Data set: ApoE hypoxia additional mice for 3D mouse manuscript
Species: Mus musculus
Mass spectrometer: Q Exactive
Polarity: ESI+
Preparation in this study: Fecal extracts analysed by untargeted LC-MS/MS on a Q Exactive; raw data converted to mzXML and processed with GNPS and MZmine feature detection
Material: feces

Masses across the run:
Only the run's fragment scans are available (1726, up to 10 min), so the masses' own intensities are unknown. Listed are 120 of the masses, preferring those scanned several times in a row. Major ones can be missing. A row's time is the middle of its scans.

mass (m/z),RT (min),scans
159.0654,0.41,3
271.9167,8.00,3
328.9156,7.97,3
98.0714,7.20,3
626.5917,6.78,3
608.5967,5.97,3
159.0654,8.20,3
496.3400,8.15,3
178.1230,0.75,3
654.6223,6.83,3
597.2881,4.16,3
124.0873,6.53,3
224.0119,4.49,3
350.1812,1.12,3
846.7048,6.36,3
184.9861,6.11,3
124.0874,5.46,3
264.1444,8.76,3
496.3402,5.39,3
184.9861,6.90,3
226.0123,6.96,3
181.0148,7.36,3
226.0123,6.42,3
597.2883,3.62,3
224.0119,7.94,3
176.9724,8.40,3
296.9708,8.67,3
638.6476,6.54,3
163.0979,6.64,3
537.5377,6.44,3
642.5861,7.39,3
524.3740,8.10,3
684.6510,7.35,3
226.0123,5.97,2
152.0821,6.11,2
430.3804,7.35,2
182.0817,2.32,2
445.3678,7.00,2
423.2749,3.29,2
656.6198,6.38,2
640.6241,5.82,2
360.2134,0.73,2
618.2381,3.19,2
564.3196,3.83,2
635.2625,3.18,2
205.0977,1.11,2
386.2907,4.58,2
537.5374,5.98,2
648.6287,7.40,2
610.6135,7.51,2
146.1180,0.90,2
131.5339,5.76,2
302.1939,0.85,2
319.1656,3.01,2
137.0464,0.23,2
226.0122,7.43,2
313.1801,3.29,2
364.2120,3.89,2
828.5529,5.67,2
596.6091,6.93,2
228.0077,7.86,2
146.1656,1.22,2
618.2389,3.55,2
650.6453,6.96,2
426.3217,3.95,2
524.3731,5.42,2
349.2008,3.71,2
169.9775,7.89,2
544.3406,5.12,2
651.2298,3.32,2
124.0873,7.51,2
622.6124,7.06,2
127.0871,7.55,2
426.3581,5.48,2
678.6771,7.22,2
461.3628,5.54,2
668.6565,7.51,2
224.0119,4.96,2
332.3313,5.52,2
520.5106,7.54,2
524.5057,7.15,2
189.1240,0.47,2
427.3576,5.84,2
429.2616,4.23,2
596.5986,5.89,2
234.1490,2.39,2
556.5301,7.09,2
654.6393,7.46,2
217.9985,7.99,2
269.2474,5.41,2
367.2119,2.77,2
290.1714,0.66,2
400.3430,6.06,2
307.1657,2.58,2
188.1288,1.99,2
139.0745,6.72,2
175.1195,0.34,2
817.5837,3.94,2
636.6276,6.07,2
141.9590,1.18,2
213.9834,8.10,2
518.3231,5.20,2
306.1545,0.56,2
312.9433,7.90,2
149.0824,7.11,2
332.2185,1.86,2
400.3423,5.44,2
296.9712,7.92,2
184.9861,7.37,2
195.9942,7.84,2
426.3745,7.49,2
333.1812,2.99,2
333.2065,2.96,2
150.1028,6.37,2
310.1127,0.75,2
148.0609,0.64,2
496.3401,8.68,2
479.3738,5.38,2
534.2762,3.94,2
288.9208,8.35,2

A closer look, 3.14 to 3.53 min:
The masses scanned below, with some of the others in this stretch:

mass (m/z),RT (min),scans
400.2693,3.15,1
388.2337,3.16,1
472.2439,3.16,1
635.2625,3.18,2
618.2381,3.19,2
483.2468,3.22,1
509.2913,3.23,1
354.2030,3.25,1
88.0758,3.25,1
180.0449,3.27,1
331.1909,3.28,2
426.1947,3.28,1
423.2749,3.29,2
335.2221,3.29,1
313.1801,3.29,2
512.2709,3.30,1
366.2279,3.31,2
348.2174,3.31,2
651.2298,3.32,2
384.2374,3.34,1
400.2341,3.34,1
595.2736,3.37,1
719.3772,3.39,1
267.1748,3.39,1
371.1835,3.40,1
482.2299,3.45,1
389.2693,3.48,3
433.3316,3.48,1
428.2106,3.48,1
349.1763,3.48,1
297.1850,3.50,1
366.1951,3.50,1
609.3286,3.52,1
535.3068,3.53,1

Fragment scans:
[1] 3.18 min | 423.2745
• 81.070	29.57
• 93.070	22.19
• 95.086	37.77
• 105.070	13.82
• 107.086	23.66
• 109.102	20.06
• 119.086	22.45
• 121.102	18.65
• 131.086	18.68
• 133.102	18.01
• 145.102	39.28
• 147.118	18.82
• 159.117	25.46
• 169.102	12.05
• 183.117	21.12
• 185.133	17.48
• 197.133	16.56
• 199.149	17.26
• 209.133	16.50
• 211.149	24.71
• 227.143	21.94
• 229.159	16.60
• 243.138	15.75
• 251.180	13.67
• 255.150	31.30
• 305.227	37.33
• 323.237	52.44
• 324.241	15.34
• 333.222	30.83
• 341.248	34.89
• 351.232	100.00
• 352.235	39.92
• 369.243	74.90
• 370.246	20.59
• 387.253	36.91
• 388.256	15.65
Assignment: Ion formula C24H39O6+; adduct and structure open. Confidence 1.00.
Fragment ions: 81.070 = C6H9+; 93.070 = C7H9+; 95.086 = C7H11+; 105.070 = C8H9+; 107.086 = C8H11+; 109.102 = C8H13+; 119.086 = C9H11+; 121.102 = C9H13+; 131.086 = C10H11+; 133.102 = C10H13+; 145.102 = C11H13+; 147.118 = C11H15+; 159.117 = C12H15+; 169.102 = C13H13+; 183.117 = C14H15+; 185.133 = C14H17+; 197.133 = C15H17+; 199.149 = C15H19+; 209.133 = C16H17+; 211.149 = C16H19+; 227.143 = C16H19O+; 229.159 = C16H21O+ (C8H18O5 lost); 305.227 = C23H29+; 323.237 = C23H31O+; 333.222 = C24H29O+; 341.248 = C23H33O2+; 351.232 = C24H31O2+; 369.243 = C24H33O3+ (3 H2O lost); 387.253 = C24H35O4+ (2 H2O lost)

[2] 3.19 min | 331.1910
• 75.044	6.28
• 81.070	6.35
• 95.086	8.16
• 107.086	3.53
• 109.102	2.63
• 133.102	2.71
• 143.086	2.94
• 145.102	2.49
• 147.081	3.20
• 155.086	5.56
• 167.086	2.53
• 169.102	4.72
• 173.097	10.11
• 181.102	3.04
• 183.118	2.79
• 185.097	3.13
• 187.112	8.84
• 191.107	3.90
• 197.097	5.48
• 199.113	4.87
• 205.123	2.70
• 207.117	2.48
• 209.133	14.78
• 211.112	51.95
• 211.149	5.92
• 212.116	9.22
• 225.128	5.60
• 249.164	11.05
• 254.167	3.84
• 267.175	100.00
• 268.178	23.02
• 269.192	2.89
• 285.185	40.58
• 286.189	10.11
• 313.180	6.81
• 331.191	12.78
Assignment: Ion formula C20H27O4+; adduct and structure open. Confidence 1.00.
Fragment ions: 75.044 = C3H7O2+; 81.070 = C6H9+; 95.086 = C7H11+; 155.086 = C12H11+ (C8H16O4 lost); 169.102 = C13H13+ (C7H14O4 lost); 173.097 = C12H13O+ (C8H14O3 lost); 187.112 = C13H15O+ (C7H12O3 lost); 197.097 = C14H13O+ (C6H14O3 lost); 199.113 = C14H15O+ (C6H12O3 lost); 209.133 = C16H17+ (C4H10O4 lost); 211.112 = C15H15O+ (C5H12O3 lost); 211.149 = C16H19+ (C4H8O4 lost); 225.128 = C16H17O+ (C4H10O3 lost); 249.164 = C19H21+; 267.175 = C19H23O+ (CH2O2 + H2O lost); 285.185 = C19H25O2+ (CH2O2 lost); 313.180 = C20H25O3+ (H2O lost); 331.191 = C20H27O4+ precursor

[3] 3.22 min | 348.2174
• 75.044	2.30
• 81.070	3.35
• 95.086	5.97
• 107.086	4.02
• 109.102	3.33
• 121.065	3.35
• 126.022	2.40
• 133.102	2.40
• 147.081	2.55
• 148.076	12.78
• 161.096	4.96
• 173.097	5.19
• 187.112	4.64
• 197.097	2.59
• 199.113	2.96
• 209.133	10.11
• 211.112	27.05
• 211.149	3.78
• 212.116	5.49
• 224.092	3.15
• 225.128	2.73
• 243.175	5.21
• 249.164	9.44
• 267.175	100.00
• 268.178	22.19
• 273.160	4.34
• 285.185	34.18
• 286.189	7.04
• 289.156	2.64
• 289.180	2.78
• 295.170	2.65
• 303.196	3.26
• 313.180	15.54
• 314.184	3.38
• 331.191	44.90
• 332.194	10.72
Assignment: Likely formula C20H26O4 ([M+NH4]+, ion C20H30NO4+). Confidence 0.96.
Fragment ions: 95.086 = C7H11+; 107.086 = C8H11+; 161.096 = C11H13O+ (C9H17NO3 lost); 173.097 = C12H13O+ (C8H17NO3 lost); 187.112 = C13H15O+ (C7H15NO3 lost); 243.175 = C17H23O+ (C3H7NO3 lost); 249.164 = C19H21+; 267.175 = C19H23O+; 285.185 = C19H25O2+ (CH5NO2 lost); 313.180 = C20H25O3+ (H2O + NH3 lost); 331.191 = C20H27O4+ (NH3 lost)
Structure candidates for C20H26O4 [M+NH4]+, most likely first: C=C(CO)c1ccc2c(c1)C(O)CC1C(C)(C(=O)O)CCCC21C: 0.07; 15-Hydroxy-7-oxodehydroabietic acid, CC(C)(O)c1ccc2c(c1)C(=O)CC1C(C)(C(=O)O)CCCC21C: 0.03; other: 0.90

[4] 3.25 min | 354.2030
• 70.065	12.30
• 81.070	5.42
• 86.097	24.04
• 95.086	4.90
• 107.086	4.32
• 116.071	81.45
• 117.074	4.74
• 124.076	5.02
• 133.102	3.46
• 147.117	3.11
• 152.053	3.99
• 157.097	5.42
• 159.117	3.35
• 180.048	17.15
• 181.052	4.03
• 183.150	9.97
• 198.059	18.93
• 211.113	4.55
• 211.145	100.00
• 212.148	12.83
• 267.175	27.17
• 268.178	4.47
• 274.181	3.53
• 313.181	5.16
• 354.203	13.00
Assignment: Ion formula probably C17H28N3O5+. Confidence 0.76.
Fragment ions: 70.065 = C4H8N+; 81.070 = C6H9+; 86.097 = C5H12N+; 95.086 = C7H11+; 107.086 = C8H11+; 116.071 = C5H10NO2+; 124.076 = C7H10NO+; 157.097 = C7H13N2O2+ (C10H15NO3 lost); 183.150 = C10H19N2O+ (C7H9NO4 lost); 211.113 = C15H15O+; 211.145 = C11H19N2O2+ (C6H9NO3 lost); 354.203 = C17H28N3O5+ precursor

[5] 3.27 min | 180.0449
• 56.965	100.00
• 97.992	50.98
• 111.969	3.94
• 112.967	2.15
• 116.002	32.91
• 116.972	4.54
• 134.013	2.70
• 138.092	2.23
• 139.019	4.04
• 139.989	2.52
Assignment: Reads as calcium adduct ion (CaC6H10N3O+). Confidence 0.52.

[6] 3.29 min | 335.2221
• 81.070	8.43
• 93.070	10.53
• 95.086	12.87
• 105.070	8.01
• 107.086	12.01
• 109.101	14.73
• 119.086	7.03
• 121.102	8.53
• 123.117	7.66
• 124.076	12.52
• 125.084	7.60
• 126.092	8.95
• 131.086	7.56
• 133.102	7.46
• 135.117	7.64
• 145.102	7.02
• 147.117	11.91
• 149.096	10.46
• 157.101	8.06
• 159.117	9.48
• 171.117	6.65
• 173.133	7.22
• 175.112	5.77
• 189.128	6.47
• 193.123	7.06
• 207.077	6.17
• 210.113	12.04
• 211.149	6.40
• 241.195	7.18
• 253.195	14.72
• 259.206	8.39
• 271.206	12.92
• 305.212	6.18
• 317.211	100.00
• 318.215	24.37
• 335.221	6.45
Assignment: Ion formula C20H31O4+; adduct and structure open. Confidence 1.00.
Fragment ions: 81.070 = C6H9+; 93.070 = C7H9+; 95.086 = C7H11+; 105.070 = C8H9+; 107.086 = C8H11+; 109.101 = C8H13+; 119.086 = C9H11+; 121.102 = C9H13+; 123.117 = C9H15+; 131.086 = C10H11+; 133.102 = C10H13+; 135.117 = C10H15+; 145.102 = C11H13+ (C9H18O4 lost); 147.117 = C11H15+ (C9H16O4 lost); 149.096 = C10H13O+ (C10H18O3 lost); 157.101 = C12H13+ (C8H18O4 lost); 159.117 = C12H15+ (C8H16O4 lost); 171.117 = C13H15+ (C7H16O4 lost); 173.133 = C13H17+ (C7H14O4 lost); 175.112 = C12H15O+ (C8H16O3 lost); 189.128 = C13H17O+ (C7H14O3 lost); 193.123 = C12H17O2+ (C8H14O2 lost); 241.195 = C18H25+ (C2H6O4 lost); 253.195 = C19H25+; 259.206 = C18H27O+ (C2H4O3 lost); 271.206 = C19H27O+ (CH2O2 + H2O lost); 305.212 = C19H29O3+ (CH2O lost); 317.211 = C20H29O3+ (H2O lost); 335.221 = C20H31O4+ precursor

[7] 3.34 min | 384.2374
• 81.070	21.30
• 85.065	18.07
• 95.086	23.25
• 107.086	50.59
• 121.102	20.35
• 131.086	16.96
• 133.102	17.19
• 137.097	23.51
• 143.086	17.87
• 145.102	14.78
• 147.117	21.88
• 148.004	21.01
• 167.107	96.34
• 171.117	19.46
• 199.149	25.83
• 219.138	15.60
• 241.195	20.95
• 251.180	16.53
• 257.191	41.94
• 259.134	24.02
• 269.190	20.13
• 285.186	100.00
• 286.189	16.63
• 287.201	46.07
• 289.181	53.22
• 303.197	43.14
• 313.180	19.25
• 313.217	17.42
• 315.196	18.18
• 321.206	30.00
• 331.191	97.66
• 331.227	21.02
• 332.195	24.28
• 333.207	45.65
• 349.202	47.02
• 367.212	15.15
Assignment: Likely formula C20H30O6 ([M+NH4]+, ion C20H34NO6+). Confidence 0.94.
Fragment ions: 81.070 = C6H9+; 85.065 = C5H9O+; 95.086 = C7H11+; 107.086 = C8H11+; 121.102 = C9H13+; 131.086 = C10H11+; 133.102 = C10H13+; 137.097 = C9H13O+; 143.086 = C11H11+; 145.102 = C11H13+; 147.117 = C11H15+; 167.107 = C10H15O2+; 171.117 = C13H15+; 199.149 = C15H19+; 219.138 = C14H19O2+ (C6H15NO4 lost); 241.195 = C18H25+; 251.180 = C19H23+; 257.191 = C18H25O+; 269.190 = C19H25O+; 285.186 = C19H25O2+; 287.201 = C19H27O2+; 289.181 = C18H25O3+; 303.197 = C19H27O3+; 313.180 = C20H25O3+; 321.206 = C19H29O4+ (CH5NO2 lost); 331.191 = C20H27O4+ (2 H2O + NH3 lost); 349.202 = C20H29O5+ (H2O + NH3 lost); 367.212 = C20H31O6+ (NH3 lost)

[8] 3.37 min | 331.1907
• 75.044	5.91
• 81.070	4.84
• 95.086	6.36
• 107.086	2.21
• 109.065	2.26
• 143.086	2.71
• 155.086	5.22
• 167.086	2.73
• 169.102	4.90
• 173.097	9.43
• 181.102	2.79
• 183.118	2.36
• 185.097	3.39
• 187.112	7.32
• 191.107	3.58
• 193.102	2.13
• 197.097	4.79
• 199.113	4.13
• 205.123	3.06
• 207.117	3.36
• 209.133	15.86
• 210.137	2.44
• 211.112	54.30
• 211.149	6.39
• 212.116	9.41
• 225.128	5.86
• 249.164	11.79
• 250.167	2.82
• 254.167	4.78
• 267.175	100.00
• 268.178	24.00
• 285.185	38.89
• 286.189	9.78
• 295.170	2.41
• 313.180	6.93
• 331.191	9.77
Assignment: Comes out with scan 3, and the two masses fit one molecule, C20H26O4, as [M+NH4]+ there and [M+H]+ here. So this ion is probably C20H27O4+.
Fragment ions: 75.044 = C3H7O2+; 81.070 = C6H9+; 95.086 = C7H11+; 155.086 = C12H11+ (C8H16O4 lost); 169.102 = C13H13+ (C7H14O4 lost); 173.097 = C12H13O+ (C8H14O3 lost); 187.112 = C13H15O+ (C7H12O3 lost); 197.097 = C14H13O+ (C6H14O3 lost); 199.113 = C14H15O+ (C6H12O3 lost); 209.133 = C16H17+ (C4H10O4 lost); 211.112 = C15H15O+ (C5H12O3 lost); 211.149 = C16H19+ (C4H8O4 lost); 225.128 = C16H17O+ (C4H10O3 lost); 249.164 = C19H21+; 267.175 = C19H23O+ (CH2O2 + H2O lost); 285.185 = C19H25O2+ (CH2O2 lost); 313.180 = C20H25O3+ (H2O lost); 331.191 = C20H27O4+ precursor

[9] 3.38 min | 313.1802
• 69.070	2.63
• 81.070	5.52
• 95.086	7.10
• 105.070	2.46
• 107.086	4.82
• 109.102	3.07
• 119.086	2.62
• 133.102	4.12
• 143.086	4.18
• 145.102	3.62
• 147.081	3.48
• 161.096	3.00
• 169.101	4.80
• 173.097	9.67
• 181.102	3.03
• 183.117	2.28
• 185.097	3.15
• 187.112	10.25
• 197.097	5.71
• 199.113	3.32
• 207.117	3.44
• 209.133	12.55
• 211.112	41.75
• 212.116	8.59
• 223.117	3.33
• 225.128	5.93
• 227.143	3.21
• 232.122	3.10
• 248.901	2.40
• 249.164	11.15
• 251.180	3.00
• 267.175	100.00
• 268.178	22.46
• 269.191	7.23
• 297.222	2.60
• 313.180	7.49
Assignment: Elutes with scan 3, and together they fit one molecule, C20H26O4, as [M+NH4]+ there and [M+H-H2O]+ here. That would make the ion C20H25O3+.
Fragment ions: 81.070 = C6H9+; 95.086 = C7H11+; 107.086 = C8H11+; 133.102 = C10H13+ (C10H12O3 lost); 143.086 = C11H11+ (C9H14O3 lost); 169.101 = C13H13+ (C7H12O3 lost); 173.097 = C12H13O+ (C8H12O2 lost); 187.112 = C13H15O+ (C7H10O2 lost); 197.097 = C14H13O+ (C6H12O2 lost); 209.133 = C16H17+ (C4H8O3 lost); 211.112 = C15H15O+ (C5H10O2 lost); 225.128 = C16H17O+ (C4H8O2 lost); 249.164 = C19H21+ (CH2O2 + H2O lost); 267.175 = C19H23O+ (CH2O2 lost); 269.191 = C19H25O+ (CO2 lost); 313.180 = C20H25O3+ precursor

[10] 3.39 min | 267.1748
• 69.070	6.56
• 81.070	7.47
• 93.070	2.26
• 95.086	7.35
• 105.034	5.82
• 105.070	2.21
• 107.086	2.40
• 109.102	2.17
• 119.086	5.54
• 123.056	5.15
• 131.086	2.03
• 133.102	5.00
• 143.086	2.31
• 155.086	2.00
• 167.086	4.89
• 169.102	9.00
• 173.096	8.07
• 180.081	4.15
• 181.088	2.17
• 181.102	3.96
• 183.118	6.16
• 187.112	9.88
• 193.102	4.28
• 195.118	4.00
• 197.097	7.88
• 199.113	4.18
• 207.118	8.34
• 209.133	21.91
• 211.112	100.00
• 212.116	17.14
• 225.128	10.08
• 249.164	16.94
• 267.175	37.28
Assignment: Ion formula C19H23O+; adduct and structure open. Confidence 0.99.
Fragment ions: 69.070 = C5H9+ (C14H14O lost); 81.070 = C6H9+ (C13H14O lost); 95.086 = C7H11+ (C12H12O lost); 105.034 = C7H5O+ (C12H18 lost); 119.086 = C9H11+ (C10H12O lost); 133.102 = C10H13+ (C9H10O lost); 167.086 = C13H11+ (C6H12O lost); 169.102 = C13H13+ (C6H10O lost); 173.096 = C12H13O+ (C7H10 lost); 183.118 = C14H15+ (C5H8O lost); 187.112 = C13H15O+ (C6H8 lost); 193.102 = C15H13+ (C4H10O lost); 195.118 = C15H15+ (C4H8O lost); 197.097 = C14H13O+ (C5H10 lost); 199.113 = C14H15O+ (C5H8 lost); 207.118 = C16H15+ (C3H8O lost); 209.133 = C16H17+ (C3H6O lost); 211.112 = C15H15O+ (C4H8 lost); 225.128 = C16H17O+ (C3H6 lost); 249.164 = C19H21+ (H2O lost); 267.175 = C19H23O+ precursor

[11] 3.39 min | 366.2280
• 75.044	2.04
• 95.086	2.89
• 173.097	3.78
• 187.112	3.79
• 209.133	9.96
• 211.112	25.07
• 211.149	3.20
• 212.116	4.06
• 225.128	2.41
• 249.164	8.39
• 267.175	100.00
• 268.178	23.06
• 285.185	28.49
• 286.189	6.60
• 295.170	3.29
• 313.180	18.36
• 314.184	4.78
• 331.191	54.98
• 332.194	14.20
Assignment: Likely formula C20H28O5 ([M+NH4]+, ion C20H32NO5+). Confidence 0.95. Likely class: Prenol lipids.
Fragment ions: 249.164 = C19H21+; 267.175 = C19H23O+; 285.185 = C19H25O2+; 313.180 = C20H25O3+ (2 H2O + NH3 lost); 331.191 = C20H27O4+ (H2O + NH3 lost)

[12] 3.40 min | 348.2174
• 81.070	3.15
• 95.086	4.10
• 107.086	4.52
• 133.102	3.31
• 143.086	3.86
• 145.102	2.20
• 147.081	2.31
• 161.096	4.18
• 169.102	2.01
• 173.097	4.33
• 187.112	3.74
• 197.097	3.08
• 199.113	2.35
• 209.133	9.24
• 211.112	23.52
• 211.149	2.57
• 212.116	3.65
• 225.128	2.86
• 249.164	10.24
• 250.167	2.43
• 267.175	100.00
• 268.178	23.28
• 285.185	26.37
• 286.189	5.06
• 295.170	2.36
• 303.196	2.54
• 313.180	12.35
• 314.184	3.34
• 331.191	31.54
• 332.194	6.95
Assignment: Likely formula C20H26O4 ([M+NH4]+, ion C20H30NO4+). Confidence 0.97.
Fragment ions: 95.086 = C7H11+; 107.086 = C8H11+; 161.096 = C11H13O+ (C9H17NO3 lost); 173.097 = C12H13O+ (C8H17NO3 lost); 249.164 = C19H21+; 267.175 = C19H23O+; 285.185 = C19H25O2+ (CH5NO2 lost); 313.180 = C20H25O3+ (H2O + NH3 lost); 331.191 = C20H27O4+ (NH3 lost)
Structure candidates for C20H26O4 [M+NH4]+, most likely first: C=C(CO)c1ccc2c(c1)C(O)CC1C(C)(C(=O)O)CCCC21C: 0.07; 15-Hydroxy-7-oxodehydroabietic acid, CC(C)(O)c1ccc2c(c1)C(=O)CC1C(C)(C(=O)O)CCCC21C: 0.03; other: 0.90

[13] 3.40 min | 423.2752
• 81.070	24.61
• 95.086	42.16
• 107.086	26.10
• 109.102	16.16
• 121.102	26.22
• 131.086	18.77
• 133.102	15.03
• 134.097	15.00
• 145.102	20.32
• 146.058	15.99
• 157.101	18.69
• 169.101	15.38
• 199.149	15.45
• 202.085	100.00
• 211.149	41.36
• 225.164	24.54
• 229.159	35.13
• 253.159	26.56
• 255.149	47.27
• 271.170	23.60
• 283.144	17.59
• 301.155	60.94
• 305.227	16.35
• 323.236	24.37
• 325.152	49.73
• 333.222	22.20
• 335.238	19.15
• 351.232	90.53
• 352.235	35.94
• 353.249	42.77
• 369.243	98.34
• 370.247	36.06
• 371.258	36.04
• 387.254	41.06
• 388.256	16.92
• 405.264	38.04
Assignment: Likely formula C24H38O6 ([M+H]+, ion C24H39O6+). Confidence 0.93. Likely class: Steroids and steroid derivatives.
Fragment ions: 81.070 = C6H9+; 95.086 = C7H11+; 107.086 = C8H11+; 109.102 = C8H13+; 121.102 = C9H13+; 131.086 = C10H11+; 133.102 = C10H13+; 145.102 = C11H13+; 157.101 = C12H13+; 169.101 = C13H13+; 199.149 = C15H19+; 211.149 = C16H19+; 225.164 = C17H21+; 229.159 = C16H21O+ (C8H18O5 lost); 305.227 = C23H29+; 323.236 = C23H31O+; 333.222 = C24H29O+; 351.232 = C24H31O2+; 369.243 = C24H33O3+ (3 H2O lost); 387.254 = C24H35O4+ (2 H2O lost); 405.264 = C24H37O5+ (H2O lost)
Structure candidates for C24H38O6 [M+H]+, most likely first: CC(CCC(=O)O)C1CCC2C3C(O)CC4CC(O)CCC4(C)C3C(=O)C(O)C12C: 0.15; CC(CCC(=O)O)C1CCC2C3C(=O)C(O)C4CC(O)CCC4(C)C3CC(O)C12C: 0.10; other: 0.75

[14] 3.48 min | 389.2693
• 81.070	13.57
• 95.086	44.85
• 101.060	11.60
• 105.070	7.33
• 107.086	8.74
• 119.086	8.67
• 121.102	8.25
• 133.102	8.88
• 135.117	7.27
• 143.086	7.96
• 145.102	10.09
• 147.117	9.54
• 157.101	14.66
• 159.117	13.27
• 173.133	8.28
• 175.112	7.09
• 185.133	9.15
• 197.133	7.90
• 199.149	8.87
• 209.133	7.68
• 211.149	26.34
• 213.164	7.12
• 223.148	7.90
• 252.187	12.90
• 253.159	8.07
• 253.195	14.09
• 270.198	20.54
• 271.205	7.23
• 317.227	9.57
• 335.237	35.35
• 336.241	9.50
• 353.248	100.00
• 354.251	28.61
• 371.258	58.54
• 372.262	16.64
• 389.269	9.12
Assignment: Ion formula C24H37O4+; adduct and structure open. Confidence 1.00.
Fragment ions: 81.070 = C6H9+; 95.086 = C7H11+; 101.060 = C5H9O2+; 105.070 = C8H9+; 107.086 = C8H11+; 119.086 = C9H11+; 121.102 = C9H13+; 133.102 = C10H13+; 135.117 = C10H15+; 143.086 = C11H11+; 145.102 = C11H13+; 147.117 = C11H15+; 157.101 = C12H13+; 159.117 = C12H15+; 173.133 = C13H17+; 175.112 = C12H15O+; 185.133 = C14H17+; 197.133 = C15H17+ (C9H20O4 lost); 199.149 = C15H19+ (C9H18O4 lost); 209.133 = C16H17+; 211.149 = C16H19+ (C8H18O4 lost); 213.164 = C16H21+ (C8H16O4 lost); 252.187 = C19H24+•; 253.195 = C19H25+ (C5H12O4 lost); 270.198 = C19H26O+•; 271.205 = C19H27O+ (C5H10O3 lost); 317.227 = C24H29+; 335.237 = C24H31O+ (3 H2O lost); 353.248 = C24H33O2+ (2 H2O lost); 371.258 = C24H35O3+ (H2O lost); 389.269 = C24H37O4+ precursor

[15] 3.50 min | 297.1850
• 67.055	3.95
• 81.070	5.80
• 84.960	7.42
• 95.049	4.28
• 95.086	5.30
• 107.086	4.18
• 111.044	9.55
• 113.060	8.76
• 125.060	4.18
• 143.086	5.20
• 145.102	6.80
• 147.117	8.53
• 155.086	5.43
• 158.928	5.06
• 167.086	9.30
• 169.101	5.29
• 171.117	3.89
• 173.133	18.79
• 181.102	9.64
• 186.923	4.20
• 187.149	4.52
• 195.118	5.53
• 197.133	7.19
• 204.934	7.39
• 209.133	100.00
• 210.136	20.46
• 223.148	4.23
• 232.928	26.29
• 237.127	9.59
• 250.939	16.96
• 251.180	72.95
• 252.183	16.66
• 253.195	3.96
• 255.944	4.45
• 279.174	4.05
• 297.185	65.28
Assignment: Ion formula C20H25O2+; adduct and structure open. Confidence 0.99.
Fragment ions: 81.070 = C6H9+; 95.049 = C6H7O+; 95.086 = C7H11+; 107.086 = C8H11+ (C12H14O2 lost); 111.044 = C6H7O2+ (C14H18 lost); 113.060 = C6H9O2+ (C14H16 lost); 125.060 = C7H9O2+ (C13H16 lost); 143.086 = C11H11+ (C9H14O2 lost); 145.102 = C11H13+ (C9H12O2 lost); 147.117 = C11H15+ (C9H10O2 lost); 155.086 = C12H11+ (C8H14O2 lost); 167.086 = C13H11+ (C7H14O2 lost); 169.101 = C13H13+ (C7H12O2 lost); 173.133 = C13H17+ (C7H8O2 lost); 181.102 = C14H13+ (C6H12O2 lost); 187.149 = C14H19+ (C6H6O2 lost); 195.118 = C15H15+ (C5H10O2 lost); 197.133 = C15H17+ (C5H8O2 lost); 209.133 = C16H17+ (C4H8O2 lost); 223.148 = C17H19+ (C3H6O2 lost); 237.127 = C17H17O+ (C3H8O lost); 251.180 = C19H23+ (CH2O2 lost); 279.174 = C20H23O+ (H2O lost); 297.185 = C20H25O2+ precursor
Structure candidates for C20H24O2 [M+H]+, most likely first: CC(C)c1ccc2c(c1)CCC1C3=C(CCC21C)C(=O)OC3: 0.29; other: 0.71

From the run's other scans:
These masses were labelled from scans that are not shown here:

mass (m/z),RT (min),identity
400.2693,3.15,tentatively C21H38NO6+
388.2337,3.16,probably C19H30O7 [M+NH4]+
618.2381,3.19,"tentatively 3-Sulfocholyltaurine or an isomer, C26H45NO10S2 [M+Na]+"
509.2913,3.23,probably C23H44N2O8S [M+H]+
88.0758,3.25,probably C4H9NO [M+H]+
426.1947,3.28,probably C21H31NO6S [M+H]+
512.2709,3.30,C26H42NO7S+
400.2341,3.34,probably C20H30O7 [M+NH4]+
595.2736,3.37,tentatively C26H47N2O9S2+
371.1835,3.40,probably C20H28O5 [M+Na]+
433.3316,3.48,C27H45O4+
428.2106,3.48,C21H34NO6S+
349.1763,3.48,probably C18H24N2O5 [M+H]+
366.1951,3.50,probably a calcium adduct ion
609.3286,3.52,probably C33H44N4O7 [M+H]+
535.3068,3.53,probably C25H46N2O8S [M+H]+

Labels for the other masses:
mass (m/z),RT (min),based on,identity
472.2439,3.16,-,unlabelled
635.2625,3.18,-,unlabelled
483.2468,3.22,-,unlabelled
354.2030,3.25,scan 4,tentatively C17H28N3O5+
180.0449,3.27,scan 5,probably a calcium adduct ion
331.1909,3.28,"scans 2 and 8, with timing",probably [M+H-2H2O]+ of the molecule that gives 384.2374 (C20H30O6)
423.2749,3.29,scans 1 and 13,probably C24H38O6 [M+H]+
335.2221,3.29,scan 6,C20H31O4+
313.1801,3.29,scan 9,C20H25O3+
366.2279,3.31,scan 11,probably C20H28O5 [M+NH4]+
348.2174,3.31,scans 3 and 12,probably C20H26O4 [M+NH4]+
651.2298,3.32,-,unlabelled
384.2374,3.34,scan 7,probably C20H30O6 [M+NH4]+
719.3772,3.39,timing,probably [2M+Na]+ of the molecule that gives 371.1835 (C20H28O5)
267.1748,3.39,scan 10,C19H23O+
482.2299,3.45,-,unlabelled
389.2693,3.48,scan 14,C24H37O4+
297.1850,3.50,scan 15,C20H25O2+

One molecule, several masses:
- At 3.34 min, 2 masses probably come from one molecule, C20H30O6: 384.2374 [M+NH4]+ and 331.1909 [M+H-2H2O]+.
- At 3.40 min, 2 masses probably come from one molecule, C20H28O5: 371.1835 [M+Na]+ and 719.3772 [2M+Na]+.